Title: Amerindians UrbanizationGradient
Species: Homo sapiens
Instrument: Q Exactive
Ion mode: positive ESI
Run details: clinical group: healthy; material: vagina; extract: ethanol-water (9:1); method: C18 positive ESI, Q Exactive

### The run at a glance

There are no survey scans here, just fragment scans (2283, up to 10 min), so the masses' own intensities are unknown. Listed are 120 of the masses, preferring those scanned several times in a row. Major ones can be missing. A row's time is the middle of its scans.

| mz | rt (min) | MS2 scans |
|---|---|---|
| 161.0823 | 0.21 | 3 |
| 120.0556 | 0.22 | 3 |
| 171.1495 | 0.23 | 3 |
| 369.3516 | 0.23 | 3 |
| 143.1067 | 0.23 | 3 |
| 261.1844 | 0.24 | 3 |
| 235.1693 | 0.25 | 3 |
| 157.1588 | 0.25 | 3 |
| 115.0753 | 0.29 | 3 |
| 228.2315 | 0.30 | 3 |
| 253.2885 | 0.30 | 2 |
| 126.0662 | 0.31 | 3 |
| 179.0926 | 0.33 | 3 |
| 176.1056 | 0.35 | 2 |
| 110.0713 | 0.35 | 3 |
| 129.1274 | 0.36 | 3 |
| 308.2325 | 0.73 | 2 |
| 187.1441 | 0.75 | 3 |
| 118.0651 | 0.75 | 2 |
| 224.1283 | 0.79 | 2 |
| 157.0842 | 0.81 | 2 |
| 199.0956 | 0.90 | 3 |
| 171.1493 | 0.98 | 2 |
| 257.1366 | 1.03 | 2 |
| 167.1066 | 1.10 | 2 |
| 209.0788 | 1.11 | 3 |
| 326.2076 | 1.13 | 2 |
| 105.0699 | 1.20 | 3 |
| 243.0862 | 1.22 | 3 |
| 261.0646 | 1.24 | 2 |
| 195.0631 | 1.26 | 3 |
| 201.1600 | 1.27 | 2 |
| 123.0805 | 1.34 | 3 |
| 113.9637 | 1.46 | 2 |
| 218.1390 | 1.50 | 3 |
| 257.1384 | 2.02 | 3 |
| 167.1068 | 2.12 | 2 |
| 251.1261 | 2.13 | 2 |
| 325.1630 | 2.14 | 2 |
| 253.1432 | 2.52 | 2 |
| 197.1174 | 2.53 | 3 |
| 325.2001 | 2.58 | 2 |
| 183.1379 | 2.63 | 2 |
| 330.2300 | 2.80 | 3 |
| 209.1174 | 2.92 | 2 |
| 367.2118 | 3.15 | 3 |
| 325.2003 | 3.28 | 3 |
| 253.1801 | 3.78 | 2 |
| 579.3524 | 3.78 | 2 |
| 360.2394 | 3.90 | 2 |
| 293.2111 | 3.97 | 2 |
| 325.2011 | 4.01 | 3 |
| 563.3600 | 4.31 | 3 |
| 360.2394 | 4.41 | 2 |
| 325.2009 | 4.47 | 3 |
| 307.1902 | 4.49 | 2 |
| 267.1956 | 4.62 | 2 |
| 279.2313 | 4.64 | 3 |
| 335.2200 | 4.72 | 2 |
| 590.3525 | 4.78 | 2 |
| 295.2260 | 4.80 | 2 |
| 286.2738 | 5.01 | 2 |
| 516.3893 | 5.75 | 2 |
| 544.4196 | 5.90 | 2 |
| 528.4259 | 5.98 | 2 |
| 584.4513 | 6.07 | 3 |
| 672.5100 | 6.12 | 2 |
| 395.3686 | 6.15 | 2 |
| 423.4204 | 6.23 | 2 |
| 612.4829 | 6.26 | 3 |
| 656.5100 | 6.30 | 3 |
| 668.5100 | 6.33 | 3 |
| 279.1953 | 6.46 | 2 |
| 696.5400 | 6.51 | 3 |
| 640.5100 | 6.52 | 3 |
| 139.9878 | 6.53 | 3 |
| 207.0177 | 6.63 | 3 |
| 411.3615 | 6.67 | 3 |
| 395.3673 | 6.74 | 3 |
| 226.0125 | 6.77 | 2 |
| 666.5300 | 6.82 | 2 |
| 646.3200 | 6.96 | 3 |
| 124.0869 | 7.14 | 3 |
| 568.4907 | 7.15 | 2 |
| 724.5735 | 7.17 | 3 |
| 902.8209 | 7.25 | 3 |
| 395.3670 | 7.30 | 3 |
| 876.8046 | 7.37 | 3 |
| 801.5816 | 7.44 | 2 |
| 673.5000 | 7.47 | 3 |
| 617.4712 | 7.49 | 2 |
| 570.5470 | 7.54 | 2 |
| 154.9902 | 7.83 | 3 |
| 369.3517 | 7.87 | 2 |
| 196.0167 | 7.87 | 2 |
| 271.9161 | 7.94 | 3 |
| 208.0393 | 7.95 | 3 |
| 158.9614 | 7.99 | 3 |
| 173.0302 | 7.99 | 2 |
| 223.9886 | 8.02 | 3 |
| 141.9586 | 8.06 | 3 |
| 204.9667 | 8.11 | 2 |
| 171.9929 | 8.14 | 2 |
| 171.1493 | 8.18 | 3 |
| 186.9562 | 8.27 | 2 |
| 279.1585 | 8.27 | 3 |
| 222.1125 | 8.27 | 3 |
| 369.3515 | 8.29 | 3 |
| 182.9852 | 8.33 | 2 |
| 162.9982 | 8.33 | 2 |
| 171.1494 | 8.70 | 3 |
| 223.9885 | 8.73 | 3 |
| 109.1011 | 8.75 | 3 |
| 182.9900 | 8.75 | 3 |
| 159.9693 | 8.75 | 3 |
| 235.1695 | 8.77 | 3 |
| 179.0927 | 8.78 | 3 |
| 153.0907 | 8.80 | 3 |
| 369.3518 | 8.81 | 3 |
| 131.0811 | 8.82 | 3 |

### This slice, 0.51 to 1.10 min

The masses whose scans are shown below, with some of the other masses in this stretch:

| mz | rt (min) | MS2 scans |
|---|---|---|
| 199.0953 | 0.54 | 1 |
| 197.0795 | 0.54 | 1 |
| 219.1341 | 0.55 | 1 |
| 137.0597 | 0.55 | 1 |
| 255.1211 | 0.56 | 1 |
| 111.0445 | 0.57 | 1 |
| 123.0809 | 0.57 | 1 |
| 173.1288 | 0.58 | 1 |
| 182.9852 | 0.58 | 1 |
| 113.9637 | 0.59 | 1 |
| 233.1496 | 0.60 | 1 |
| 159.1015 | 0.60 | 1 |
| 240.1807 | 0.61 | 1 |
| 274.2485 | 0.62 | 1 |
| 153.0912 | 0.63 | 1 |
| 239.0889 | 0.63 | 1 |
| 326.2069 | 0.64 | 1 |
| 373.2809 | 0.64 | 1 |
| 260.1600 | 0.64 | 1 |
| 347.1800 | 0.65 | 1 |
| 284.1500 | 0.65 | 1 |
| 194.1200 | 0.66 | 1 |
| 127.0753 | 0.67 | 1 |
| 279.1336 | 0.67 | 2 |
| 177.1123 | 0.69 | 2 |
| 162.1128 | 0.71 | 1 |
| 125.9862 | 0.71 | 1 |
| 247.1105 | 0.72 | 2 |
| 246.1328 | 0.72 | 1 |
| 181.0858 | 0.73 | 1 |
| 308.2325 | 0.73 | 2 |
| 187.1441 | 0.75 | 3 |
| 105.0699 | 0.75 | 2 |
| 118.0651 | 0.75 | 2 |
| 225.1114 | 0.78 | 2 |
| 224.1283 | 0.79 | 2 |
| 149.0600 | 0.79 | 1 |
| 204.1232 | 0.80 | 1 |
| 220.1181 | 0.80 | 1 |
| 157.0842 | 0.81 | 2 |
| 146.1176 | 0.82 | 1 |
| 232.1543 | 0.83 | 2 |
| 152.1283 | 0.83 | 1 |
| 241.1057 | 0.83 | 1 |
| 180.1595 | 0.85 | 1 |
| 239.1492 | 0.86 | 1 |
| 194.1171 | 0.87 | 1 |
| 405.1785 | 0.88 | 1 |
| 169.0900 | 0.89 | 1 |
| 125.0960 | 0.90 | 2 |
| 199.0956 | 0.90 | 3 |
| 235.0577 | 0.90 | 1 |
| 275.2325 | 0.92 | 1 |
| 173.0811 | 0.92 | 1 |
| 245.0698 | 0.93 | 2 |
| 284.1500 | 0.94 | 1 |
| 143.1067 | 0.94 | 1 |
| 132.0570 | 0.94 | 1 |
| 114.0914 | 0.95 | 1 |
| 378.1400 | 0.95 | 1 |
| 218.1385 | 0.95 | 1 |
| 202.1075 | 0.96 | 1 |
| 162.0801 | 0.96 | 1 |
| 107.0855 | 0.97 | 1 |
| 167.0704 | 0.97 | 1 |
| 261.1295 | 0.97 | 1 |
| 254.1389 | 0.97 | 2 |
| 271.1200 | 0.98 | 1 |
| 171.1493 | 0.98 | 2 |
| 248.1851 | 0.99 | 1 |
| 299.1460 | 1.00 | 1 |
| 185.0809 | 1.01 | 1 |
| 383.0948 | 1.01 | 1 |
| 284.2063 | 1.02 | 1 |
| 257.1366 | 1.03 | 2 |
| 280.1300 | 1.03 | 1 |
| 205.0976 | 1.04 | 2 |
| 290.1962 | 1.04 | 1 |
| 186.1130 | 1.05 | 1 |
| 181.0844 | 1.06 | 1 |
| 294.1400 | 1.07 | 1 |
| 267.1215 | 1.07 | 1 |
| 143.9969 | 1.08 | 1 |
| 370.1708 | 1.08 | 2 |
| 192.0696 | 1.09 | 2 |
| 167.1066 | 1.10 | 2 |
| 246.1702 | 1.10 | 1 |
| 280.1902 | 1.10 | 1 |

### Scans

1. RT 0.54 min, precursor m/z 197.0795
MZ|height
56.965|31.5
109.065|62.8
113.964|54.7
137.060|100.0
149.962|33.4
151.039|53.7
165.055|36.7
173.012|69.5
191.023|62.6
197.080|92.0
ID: Low-mass fragments fit 109.065 C7H9O+. No formula scored well. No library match.

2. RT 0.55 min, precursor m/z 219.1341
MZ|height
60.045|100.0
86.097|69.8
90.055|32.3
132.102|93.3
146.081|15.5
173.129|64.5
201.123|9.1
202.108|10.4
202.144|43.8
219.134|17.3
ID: C9H18N2O4, [M+H]+: Serylleucine or an isomer (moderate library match). CC(C)CC(NC(=O)C(N)CO)C(=O)O.
Peaks: 219.134 C9H19N2O4+ precursor; 202.108 C9H16NO4+ loss of NH3; 201.123 C9H17N2O3+ loss of H2O; 173.129 C8H17N2O2+ loss of CH2O2; 132.102 C6H14NO2+ loss of C3H5NO2; 90.055 C3H8NO2+; 86.097 C5H12N+; 60.045 C2H6NO+

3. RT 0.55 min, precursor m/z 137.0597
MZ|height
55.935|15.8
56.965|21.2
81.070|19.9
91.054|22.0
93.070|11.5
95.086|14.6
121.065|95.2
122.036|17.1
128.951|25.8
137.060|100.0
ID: Composition C8H9O2+; not identified further.

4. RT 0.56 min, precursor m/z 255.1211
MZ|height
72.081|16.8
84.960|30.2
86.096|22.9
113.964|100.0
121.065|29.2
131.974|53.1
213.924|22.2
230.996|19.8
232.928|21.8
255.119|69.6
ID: Low-mass fragments fit 121.065 C8H9O+, 86.096 C5H12N+, 72.081 C4H10N+. No formula scored well. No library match.

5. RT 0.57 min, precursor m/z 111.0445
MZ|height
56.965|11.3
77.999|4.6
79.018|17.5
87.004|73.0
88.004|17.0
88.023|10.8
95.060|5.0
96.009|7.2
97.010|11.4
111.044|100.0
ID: Composition C6H7O2+; not identified further. This scan alone may not settle the call. Some main peaks are unassigned, so the spectrum may be mixed.

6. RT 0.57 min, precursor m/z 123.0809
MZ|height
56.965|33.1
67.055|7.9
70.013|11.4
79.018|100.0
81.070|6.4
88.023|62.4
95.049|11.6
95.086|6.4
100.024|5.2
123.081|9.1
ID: C8H11O+; most likely C8H10O as [M+H]+. No structure assigned.
Peaks: 95.086 C7H11+ loss of CO; 95.049 C6H7O+ loss of C2H4; 81.070 C6H9+ loss of C2H2O; 79.018 C5H3O+ loss of C3H8; 67.055 C5H7+ loss of C3H4O

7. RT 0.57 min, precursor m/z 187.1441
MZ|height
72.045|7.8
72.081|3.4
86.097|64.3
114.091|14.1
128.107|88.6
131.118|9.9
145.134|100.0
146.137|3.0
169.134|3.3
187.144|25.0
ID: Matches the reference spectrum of N-(5-acetamidopentyl)acetamide. Formula C9H18N2O2, ion [M+H]+, structure CC(=O)NCCCCCNC(C)=O. Compound class: Organic acids and derivatives / Carboxylic acids and derivatives.
Peaks: 187.144 C9H19N2O2+ precursor; 169.134 C9H17N2O+ loss of H2O; 145.134 C7H17N2O+ loss of C2H2O; 131.118 C6H15N2O+ loss of C3H4O; 128.107 C7H14NO+ (*CCCCCNC(C)=O); 114.091 C6H12NO+ (*CCCCNC(C)=O); 86.097 C5H12N+; 72.081 C4H10N+; 72.045 C3H6NO+

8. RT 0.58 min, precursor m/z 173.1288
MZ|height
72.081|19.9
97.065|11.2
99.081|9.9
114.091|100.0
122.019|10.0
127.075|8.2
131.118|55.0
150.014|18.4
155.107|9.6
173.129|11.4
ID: Composition C8H17N2O2+; not identified further. Class: Carboxylic acids and derivatives. This scan alone may not settle the call.
Peaks: 173.129 C8H17N2O2+ precursor; 131.118 C6H15N2O+ loss of C2H2O; 127.075 C7H11O2+ loss of CH6N2; 114.091 C6H12NO+ loss of C2H5NO; 99.081 C6H11O+ loss of C2H6N2O; 97.065 C6H9O+ loss of C2H8N2O; 72.081 C4H10N+

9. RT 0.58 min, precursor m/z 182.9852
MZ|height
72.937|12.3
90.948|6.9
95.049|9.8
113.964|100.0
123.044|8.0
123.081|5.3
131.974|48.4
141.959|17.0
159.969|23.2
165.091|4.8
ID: Reads as iron adduct ion (FeC5H7N2O2+). This scan alone may not settle the call.

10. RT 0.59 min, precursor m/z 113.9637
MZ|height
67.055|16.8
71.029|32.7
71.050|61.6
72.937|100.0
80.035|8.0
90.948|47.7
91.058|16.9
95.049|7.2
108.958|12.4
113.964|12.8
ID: Reads as iron adduct ion (FeC2H4NO+).

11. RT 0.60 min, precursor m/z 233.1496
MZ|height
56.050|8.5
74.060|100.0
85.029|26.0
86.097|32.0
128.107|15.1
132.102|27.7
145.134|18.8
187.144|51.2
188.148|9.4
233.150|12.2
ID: C10H21N2O4+; most likely C10H20N2O4 as [M+H]+. No structure assigned. Class: Carboxylic acids and derivatives.
Peaks: 233.150 C10H21N2O4+ precursor; 187.144 C9H19N2O2+ loss of CH2O2; 145.134 C7H17N2O+ loss of C3H4O3; 132.102 C6H14NO2+; 128.107 C7H14NO+; 86.097 C5H12N+; 85.029 C4H5O2+; 74.060 C3H8NO+; 56.050 C3H6N+

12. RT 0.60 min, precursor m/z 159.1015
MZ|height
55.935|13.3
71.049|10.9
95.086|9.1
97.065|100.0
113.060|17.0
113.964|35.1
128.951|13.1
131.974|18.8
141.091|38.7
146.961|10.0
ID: C8H15O3+; most likely C8H14O3 as [M+H]+. No structure assigned.
Peaks: 141.091 C8H13O2+ loss of H2O; 113.060 C6H9O2+ loss of C2H6O; 97.065 C6H9O+ loss of C2H6O2; 95.086 C7H11+ loss of CH2O2 + H2O; 71.049 C4H7O+ loss of C4H8O2

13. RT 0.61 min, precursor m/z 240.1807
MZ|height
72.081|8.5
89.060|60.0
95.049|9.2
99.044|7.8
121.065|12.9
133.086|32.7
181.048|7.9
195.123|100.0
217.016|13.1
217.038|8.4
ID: C10H26NO5+; most likely C10H22O5 as [M+NH4]+. No structure assigned. This scan alone may not settle the call.
Possible structures for C10H22O5 [M+NH4]+ (probability): 23% 3,6,9,12-Tetraoxatetradecan-1-ol, CCOCCOCCOCCOCCO; 77% something else
Peaks: 195.123 C8H19O5+ loss of C2H7N; 121.065 C8H9O+; 99.044 C5H7O2+; 95.049 C6H7O+; 89.060 C4H9O2+

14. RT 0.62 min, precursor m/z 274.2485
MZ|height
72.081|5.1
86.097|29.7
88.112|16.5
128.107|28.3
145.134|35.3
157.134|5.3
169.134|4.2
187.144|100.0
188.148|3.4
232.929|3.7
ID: Low-mass fragments fit 157.134 C8H17N2O+, 145.134 C7H17N2O+, 128.107 C7H14NO+, 88.112 C5H14N+, 86.097 C5H12N+, 72.081 C4H10N+. Tentative formulas, best first: C14H32N3O2+ 0.24. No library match.

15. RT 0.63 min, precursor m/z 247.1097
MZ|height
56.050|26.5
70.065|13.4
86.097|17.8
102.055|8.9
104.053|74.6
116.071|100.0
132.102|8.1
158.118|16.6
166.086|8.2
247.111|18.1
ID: [M+H]+ of C10H18N2O3S; probably Methionylproline, CSCCC(N)C(=O)N1CCCC1C(=O)O or a near isomer. Class: Carboxylic acids and derivatives.
Peaks: 247.111 C10H19N2O3S+ precursor; 166.086 C9H12NO2+; 158.118 C8H16NO2+ loss of C2H3NOS; 132.102 C6H14NO2+; 116.071 C5H10NO2+; 104.053 C4H10NS+; 102.055 C4H8NO2+; 86.097 C5H12N+; 70.065 C4H8N+; 56.050 C3H6N+

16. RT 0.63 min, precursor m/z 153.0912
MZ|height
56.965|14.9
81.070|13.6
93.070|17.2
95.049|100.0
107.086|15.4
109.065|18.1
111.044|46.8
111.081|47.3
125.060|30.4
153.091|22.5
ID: Composition C9H13O2+; not identified further.
Peaks: 153.091 C9H13O2+ precursor; 125.060 C7H9O2+ loss of C2H4; 111.081 C7H11O+ loss of C2H2O; 111.044 C6H7O2+ loss of C3H6; 109.065 C7H9O+ loss of C2H4O; 107.086 C8H11+ loss of CH2O2; 95.049 C6H7O+ loss of C3H6O; 93.070 C7H9+ loss of C2H4O2; 81.070 C6H9+ loss of C3H4O2

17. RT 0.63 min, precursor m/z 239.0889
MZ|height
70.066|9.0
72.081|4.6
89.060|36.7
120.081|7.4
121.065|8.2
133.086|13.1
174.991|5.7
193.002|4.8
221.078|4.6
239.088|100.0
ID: Neutral losses: H2O to 221.078. Low-mass fragments fit 120.081 C8H10N+, 89.060 C4H9O2+, 72.081 C4H10N+, 70.066 C4H8N+. No formula scored well. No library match.

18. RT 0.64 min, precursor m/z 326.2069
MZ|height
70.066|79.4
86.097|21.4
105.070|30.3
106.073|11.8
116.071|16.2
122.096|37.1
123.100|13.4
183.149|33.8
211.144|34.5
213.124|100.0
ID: Tentatively Ile-Pro-Pro, CCC(C)C(N)C(=O)N1CCCC1C(=O)N1CCCC1C(=O)O or a related isomer (C16H27N3O4, [M+H]+). Class: Polypeptides.
Peaks: 213.124 C10H17N2O3+; 211.144 C11H19N2O2+; 183.149 C10H19N2O+; 122.096 C8H12N+; 116.071 C5H10NO2+; 105.070 C8H9+; 86.097 C5H12N+; 70.066 C4H8N+

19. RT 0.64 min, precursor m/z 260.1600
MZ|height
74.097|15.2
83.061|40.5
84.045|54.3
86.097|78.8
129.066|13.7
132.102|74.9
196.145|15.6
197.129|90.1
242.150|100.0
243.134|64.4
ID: C11H22N3O4+; most likely C11H21N3O4 as [M+H]+. No structure assigned. Class: Carboxylic acids and derivatives.
Possible structures for C11H21N3O4 [M+H]+ (probability): 10% Gln-Ile, CCC(C)C(NC(=O)C(N)CCC(N)=O)C(=O)O; 6% Gln-Leu, CC(C)CC(NC(=O)C(N)CCC(N)=O)C(=O)O; 84% something else
Peaks: 243.134 C11H19N2O4+ loss of NH3; 242.150 C11H20N3O3+ loss of H2O; 197.129 C10H17N2O2+ loss of CH5NO2; 196.145 C10H18N3O+ loss of CH2O2 + H2O; 132.102 C6H14NO2+; 129.066 C5H9N2O2+; 86.097 C5H12N+; 84.045 C4H6NO+; 83.061 C4H7N2+; 74.097 C4H12N+

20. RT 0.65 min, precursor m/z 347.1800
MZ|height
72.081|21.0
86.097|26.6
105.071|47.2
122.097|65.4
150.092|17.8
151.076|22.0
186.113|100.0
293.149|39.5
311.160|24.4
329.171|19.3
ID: Tentative composition C15H27N2O7+. Another ion of the same compound would help confirm this.
Peaks: 329.171 C15H25N2O6+ loss of H2O; 311.160 C15H23N2O5+ loss of 2 H2O; 293.149 C15H21N2O4+ loss of 3 H2O; 186.113 C9H16NO3+; 151.076 C9H11O2+; 150.092 C9H12NO+; 122.097 C8H12N+; 105.071 C8H9+; 86.097 C5H12N+; 72.081 C4H10N+

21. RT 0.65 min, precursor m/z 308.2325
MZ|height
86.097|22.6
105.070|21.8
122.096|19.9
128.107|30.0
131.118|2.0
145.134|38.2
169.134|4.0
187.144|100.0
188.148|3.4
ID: Tentative formulas, best first: C17H30N3O2+ 0.74. If C17H30N3O2+: assigned ions: 187.144 C9H19N2O2+, 169.134 C9H17N2O+, 145.134 C7H17N2O+, 128.107 C7H14NO+, 122.096 C8H12N+, 105.070 C8H9+, 86.097 C5H12N+. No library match.

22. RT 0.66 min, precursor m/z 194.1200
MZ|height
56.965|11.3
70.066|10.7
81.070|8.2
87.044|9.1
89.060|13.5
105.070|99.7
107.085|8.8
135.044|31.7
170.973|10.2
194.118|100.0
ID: Low-mass fragments fit 89.060 C4H9O2+. No formula scored well. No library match.

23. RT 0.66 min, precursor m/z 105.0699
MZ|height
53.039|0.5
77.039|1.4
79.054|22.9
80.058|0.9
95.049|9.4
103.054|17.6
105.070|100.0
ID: Composition C8H9+; not identified further.

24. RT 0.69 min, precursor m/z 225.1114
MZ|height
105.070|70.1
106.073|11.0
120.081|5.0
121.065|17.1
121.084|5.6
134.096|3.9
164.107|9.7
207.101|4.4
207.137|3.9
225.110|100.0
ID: Low-mass fragments fit 164.107 C10H14NO+, 134.096 C9H12N+, 121.065 C8H9O+, 120.081 C8H10N+, 105.070 C8H9+. Tentative formulas, best first: C12H17O4+ 0.49. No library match.

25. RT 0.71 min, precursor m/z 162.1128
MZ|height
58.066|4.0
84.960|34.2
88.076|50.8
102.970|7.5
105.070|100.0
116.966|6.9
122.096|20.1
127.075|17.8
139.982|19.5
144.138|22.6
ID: Tentative composition C7H16NO3+. Some main peaks are unassigned, so the spectrum may be mixed.

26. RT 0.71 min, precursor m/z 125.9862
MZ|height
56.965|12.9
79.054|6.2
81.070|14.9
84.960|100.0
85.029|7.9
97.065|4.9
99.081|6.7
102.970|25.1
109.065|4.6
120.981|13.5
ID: Reads as calcium adduct ion (CaC3H4NO2+).

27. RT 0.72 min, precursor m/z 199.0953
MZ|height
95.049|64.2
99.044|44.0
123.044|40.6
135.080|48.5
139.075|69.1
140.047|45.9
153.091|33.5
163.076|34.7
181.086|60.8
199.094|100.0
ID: Neutral losses: H2O to 181.086, 2 H2O to 163.076, C2H4O2 to 139.075, CH2O2 + H2O to 135.080. Low-mass fragments fit 123.044 C7H7O2+, 99.044 C5H7O2+, 95.049 C6H7O+. No formula scored well. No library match.

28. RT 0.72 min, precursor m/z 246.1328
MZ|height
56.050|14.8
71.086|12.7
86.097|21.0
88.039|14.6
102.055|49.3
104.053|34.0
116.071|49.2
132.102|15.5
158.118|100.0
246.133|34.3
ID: Tentative composition C11H20NO5+. Class: Carboxylic acids and derivatives.
Peaks: 246.133 C11H20NO5+ precursor; 158.118 C8H16NO2+ loss of C3H4O3; 132.102 C6H14NO2+; 116.071 C5H10NO2+; 102.055 C4H8NO2+; 88.039 C3H6NO2+; 86.097 C5H12N+; 71.086 C5H11+; 56.050 C3H6N+

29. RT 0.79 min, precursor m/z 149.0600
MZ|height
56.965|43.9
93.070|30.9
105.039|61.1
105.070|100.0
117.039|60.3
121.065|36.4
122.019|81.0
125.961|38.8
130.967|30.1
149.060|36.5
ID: Tentative composition C9H9O2+. Some main peaks are unassigned, so the spectrum may be mixed.

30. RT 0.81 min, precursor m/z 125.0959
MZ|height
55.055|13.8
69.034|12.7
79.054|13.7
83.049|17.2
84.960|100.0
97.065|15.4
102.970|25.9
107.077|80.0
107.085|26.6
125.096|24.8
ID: C8H13O+; most likely C8H12O as [M+H]+. No structure assigned. Some main peaks are unassigned, so the spectrum may be mixed.

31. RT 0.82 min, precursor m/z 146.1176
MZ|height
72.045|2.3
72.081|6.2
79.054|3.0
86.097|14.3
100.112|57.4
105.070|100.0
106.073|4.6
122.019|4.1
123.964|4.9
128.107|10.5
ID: Composition C7H16NO2+; not identified further. Some main peaks are unassigned, so the spectrum may be mixed.

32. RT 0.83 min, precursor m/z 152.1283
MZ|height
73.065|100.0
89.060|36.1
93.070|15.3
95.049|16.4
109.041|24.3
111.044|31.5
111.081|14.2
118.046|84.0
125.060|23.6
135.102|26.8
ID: Tentatively 2-(2-Ethoxyethoxy)ethanol, CCOCCOCCO (C6H14O3, [M+NH4]+). Some main peaks are unassigned, so the spectrum may be mixed.

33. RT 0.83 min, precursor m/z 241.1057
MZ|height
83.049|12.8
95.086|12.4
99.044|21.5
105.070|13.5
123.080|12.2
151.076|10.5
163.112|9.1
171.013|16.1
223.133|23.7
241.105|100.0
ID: Low-mass fragments fit 163.112 C11H15O+, 105.070 C8H9+, 99.044 C5H7O2+, 95.086 C7H11+, 83.049 C5H7O+. No formula scored well. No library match.

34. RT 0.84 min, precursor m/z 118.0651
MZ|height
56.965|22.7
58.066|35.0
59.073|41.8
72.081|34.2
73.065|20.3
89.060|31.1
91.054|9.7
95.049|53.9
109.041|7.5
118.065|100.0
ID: Composition C8H8N+; not identified further.

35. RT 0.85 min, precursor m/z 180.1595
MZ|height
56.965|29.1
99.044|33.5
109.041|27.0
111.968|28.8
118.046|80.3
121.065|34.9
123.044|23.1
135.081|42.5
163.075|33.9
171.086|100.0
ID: Tentative composition C8H22NO3+. Another ion of the same compound would help confirm this. Some main peaks are unassigned, so the spectrum may be mixed.

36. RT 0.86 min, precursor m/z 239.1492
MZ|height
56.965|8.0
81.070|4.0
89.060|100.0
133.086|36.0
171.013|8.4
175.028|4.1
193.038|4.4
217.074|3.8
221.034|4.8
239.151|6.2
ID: Tentatively pentaethylene glycol, OCCOCCOCCOCCOCCO or a related isomer (C10H22O6, [M+H]+). Class: Organooxygen compounds.
Possible structures for C10H22O6 [M+H]+ (probability): 43% pentaethylene glycol, OCCOCCOCCOCCOCCO; 4% 2-[2-[1-[2-(2-hydroxyethoxy)ethoxy]ethoxy]ethoxy]ethanol, CC(OCCOCCO)OCCOCCO; 53% something else
Peaks: 239.151 C10H23O6+ precursor; 89.060 C4H9O2+

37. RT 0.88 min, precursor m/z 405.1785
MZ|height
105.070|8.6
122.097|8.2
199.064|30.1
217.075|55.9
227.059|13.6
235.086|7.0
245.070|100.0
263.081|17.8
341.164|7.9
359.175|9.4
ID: Low-mass fragments fit 122.097 C8H12N+, 105.070 C8H9+. Tentative formulas, best first: C17H30N2O7P+ 0.17. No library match.

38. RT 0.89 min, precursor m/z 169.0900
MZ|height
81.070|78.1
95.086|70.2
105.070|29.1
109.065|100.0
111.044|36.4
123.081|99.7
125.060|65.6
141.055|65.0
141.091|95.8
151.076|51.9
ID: No formula scored well. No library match.

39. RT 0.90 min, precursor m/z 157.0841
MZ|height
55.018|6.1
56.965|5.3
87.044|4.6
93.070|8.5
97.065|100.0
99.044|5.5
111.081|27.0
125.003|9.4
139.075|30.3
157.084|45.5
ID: Elutes with scan 32, and the two masses fit one molecule, C6H14O3, as [M+NH4]+ there and [M+Na]+ here. So this ion is probably C6H14NaO3+.
Peaks: 157.084 C6H14NaO3+ precursor; 97.065 C6H9O+; 87.044 C4H7O2+; 55.018 C3H3O+

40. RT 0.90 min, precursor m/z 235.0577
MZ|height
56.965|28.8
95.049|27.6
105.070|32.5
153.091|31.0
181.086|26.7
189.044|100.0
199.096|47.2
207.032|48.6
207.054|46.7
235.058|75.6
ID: Low-mass fragments fit 105.070 C8H9+, 95.049 C6H7O+. No formula scored well. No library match.

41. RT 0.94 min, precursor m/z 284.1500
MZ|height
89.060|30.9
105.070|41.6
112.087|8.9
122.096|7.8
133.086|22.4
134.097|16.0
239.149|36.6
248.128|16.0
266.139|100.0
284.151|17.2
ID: C14H22NO5+; most likely C14H21NO5 as [M+H]+. No structure assigned.
Peaks: 284.151 C14H22NO5+ precursor; 266.139 C14H20NO4+ loss of H2O; 248.128 C14H18NO3+ loss of 2 H2O; 134.097 C9H12N+; 122.096 C8H12N+; 105.070 C8H9+; 89.060 C4H9O2+

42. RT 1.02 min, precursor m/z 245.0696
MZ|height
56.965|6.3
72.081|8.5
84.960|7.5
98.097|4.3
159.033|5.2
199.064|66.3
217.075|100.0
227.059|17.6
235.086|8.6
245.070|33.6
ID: Likely metal adduct ion.

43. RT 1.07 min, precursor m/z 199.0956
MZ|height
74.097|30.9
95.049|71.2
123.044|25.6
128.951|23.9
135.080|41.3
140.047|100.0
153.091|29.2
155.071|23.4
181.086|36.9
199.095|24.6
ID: C10H15O4+; most likely C10H14O4 as [M+H]+. No structure assigned. This scan alone may not settle the call.
Possible structures for C10H14O4 [M+H]+ (probability): 18% 1-(2-methyl-5-oxooxolan-2-yl)pentane-1,4-dione, CC(=O)CCC(=O)C1(C)CCC(=O)O1; 5% CC1C2OC3(C)CC(=O)C1CC3(O)O2; 3% decane-2,3,8,9-tetrone, CC(=O)C(=O)CCCCC(=O)C(C)=O; 3% 2-(3-carboxy-2-hydroxypropyl)-3-methyl-2-cyclopentenone, CC1=C(CC(O)CC(=O)O)C(=O)CC1; 71% something else
Peaks: 199.095 C10H15O4+ precursor; 181.086 C10H13O3+ loss of H2O; 155.071 C8H11O3+ loss of C2H4O; 153.091 C9H13O2+ loss of CH2O2; 140.047 C7H8O3+•; 135.080 C9H11O+ loss of CH2O2 + H2O; 123.044 C7H7O2+ loss of C3H8O2; 95.049 C6H7O+

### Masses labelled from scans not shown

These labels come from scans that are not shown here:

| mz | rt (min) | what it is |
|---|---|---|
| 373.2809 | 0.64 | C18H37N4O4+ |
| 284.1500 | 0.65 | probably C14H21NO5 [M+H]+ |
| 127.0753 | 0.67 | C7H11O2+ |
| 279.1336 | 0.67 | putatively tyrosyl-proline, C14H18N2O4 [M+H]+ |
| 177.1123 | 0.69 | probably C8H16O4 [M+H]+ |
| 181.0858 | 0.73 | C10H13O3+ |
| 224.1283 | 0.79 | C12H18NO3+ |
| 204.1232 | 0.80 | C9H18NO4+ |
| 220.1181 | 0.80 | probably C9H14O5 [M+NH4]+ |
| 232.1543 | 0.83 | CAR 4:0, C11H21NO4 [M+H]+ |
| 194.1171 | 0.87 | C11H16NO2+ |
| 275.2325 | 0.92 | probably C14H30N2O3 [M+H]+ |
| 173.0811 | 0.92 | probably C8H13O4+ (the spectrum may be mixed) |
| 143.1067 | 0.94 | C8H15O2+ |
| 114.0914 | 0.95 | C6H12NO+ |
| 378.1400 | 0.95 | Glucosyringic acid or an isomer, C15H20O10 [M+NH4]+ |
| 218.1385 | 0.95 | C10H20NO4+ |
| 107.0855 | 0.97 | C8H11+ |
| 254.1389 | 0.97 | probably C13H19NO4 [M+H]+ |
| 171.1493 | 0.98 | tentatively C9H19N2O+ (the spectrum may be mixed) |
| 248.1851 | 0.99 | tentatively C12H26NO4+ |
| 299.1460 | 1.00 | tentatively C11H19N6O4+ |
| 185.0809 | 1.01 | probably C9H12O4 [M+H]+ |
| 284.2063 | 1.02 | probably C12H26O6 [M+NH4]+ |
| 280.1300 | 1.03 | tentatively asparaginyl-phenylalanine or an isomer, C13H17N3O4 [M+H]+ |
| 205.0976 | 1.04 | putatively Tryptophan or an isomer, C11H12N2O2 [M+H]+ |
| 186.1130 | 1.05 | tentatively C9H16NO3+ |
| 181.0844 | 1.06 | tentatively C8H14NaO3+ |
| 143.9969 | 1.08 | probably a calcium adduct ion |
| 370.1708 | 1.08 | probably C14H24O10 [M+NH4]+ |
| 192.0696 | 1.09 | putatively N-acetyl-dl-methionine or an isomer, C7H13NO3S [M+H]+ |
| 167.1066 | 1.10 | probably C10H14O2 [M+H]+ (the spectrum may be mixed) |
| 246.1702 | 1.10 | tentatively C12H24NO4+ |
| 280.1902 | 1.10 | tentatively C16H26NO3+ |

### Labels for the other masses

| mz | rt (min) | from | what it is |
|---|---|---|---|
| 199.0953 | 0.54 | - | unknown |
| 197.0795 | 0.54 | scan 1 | unknown |
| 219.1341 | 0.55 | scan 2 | tentatively Serylleucine or an isomer, C9H18N2O4 [M+H]+ |
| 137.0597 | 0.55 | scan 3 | probably C8H9O2+ |
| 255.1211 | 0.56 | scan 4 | unknown |
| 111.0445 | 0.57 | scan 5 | probably C6H7O2+ (the spectrum may be mixed) |
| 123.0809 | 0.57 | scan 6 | probably C8H10O [M+H]+ |
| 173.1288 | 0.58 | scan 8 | probably C8H17N2O2+ |
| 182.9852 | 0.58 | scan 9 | probably an iron adduct ion |
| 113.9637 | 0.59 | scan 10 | probably an iron adduct ion |
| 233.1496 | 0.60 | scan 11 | probably C10H20N2O4 [M+H]+ |
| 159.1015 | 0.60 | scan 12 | probably C8H14O3 [M+H]+ |
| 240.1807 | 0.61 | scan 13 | probably C10H22O5 [M+NH4]+ |
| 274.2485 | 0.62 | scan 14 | unknown |
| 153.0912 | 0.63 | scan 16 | C9H13O2+ |
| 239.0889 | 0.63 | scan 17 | unknown |
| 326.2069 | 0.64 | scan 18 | tentatively Ile-Pro-Pro or an isomer, C16H27N3O4 [M+H]+ |
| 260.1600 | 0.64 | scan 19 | probably C11H21N3O4 [M+H]+ |
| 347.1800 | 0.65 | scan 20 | tentatively C15H27N2O7+ |
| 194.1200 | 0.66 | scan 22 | unknown |
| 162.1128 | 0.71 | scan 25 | tentatively C7H16NO3+ (the spectrum may be mixed) |
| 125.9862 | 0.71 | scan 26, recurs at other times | probably a calcium adduct ion (perhaps background, or a peak's tail) |
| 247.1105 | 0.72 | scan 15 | likely Methionylproline or an isomer, C10H18N2O3S [M+H]+ |
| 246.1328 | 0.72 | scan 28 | tentatively C11H20NO5+ |
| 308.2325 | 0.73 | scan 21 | unknown |
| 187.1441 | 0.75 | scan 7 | putatively N-(5-acetamidopentyl)acetamide, C9H18N2O2 [M+H]+ |
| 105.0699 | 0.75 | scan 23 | probably C8H9+ |
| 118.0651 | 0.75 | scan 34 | probably C8H8N+ |
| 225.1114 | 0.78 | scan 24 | unknown |
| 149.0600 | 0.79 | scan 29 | tentatively C9H9O2+ (the spectrum may be mixed) |
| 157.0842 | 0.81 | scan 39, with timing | probably [M+Na]+ of the molecule that gives 152.1283 (tentatively 2-(2-Ethoxyethoxy)ethanol), usually a lab contaminant |
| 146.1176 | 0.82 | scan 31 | probably C7H16NO2+ (the spectrum may be mixed) |
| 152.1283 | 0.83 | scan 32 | tentatively 2-(2-Ethoxyethoxy)ethanol, C6H14O3 [M+NH4]+ (the spectrum may be mixed), usually a lab contaminant |
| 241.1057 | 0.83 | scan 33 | unknown |
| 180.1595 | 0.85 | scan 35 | tentatively C8H22NO3+ (the spectrum may be mixed) |
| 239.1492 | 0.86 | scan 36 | tentatively pentaethylene glycol or an isomer, C10H22O6 [M+H]+, usually a lab contaminant |
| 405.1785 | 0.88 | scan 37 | unknown |
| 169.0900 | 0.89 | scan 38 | unknown |
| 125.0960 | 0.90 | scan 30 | probably C8H12O [M+H]+ (the spectrum may be mixed) |
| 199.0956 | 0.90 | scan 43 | probably C10H14O4 [M+H]+ |
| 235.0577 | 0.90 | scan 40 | unknown |
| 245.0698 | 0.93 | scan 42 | probably a metal adduct ion |
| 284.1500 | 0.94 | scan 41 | probably C14H21NO5 [M+H]+ |
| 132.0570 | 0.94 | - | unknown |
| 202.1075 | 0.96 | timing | probably [M+NH4]+ of the molecule that gives 185.0809 (C9H12O4) |
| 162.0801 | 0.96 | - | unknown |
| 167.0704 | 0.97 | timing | probably [M+H-H2O]+ of the molecule that gives 185.0809 (C9H12O4) |
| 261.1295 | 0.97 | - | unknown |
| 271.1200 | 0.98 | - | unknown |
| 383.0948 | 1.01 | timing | probably [M+Na]+ of the molecule that gives 378.1400 (Glucosyringic acid or an isomer) |
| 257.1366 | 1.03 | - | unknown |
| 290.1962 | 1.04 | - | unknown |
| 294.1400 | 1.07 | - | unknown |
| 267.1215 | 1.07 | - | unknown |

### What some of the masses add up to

- At 0.83 min, 2 masses probably come from one molecule, tentatively 2-(2-Ethoxyethoxy)ethanol (C6H14O3), usually a lab contaminant: 152.1283 [M+NH4]+ and 157.0842 [M+Na]+.
- At 0.95 min, 2 masses probably come from one molecule, Glucosyringic acid or an isomer (C15H20O10): 378.1400 [M+NH4]+ and 383.0948 [M+Na]+.
- At 1.01 min, 3 masses probably come from one molecule, C9H12O4: 185.0809 [M+H]+, 202.1075 [M+NH4]+ and 167.0704 [M+H-H2O]+.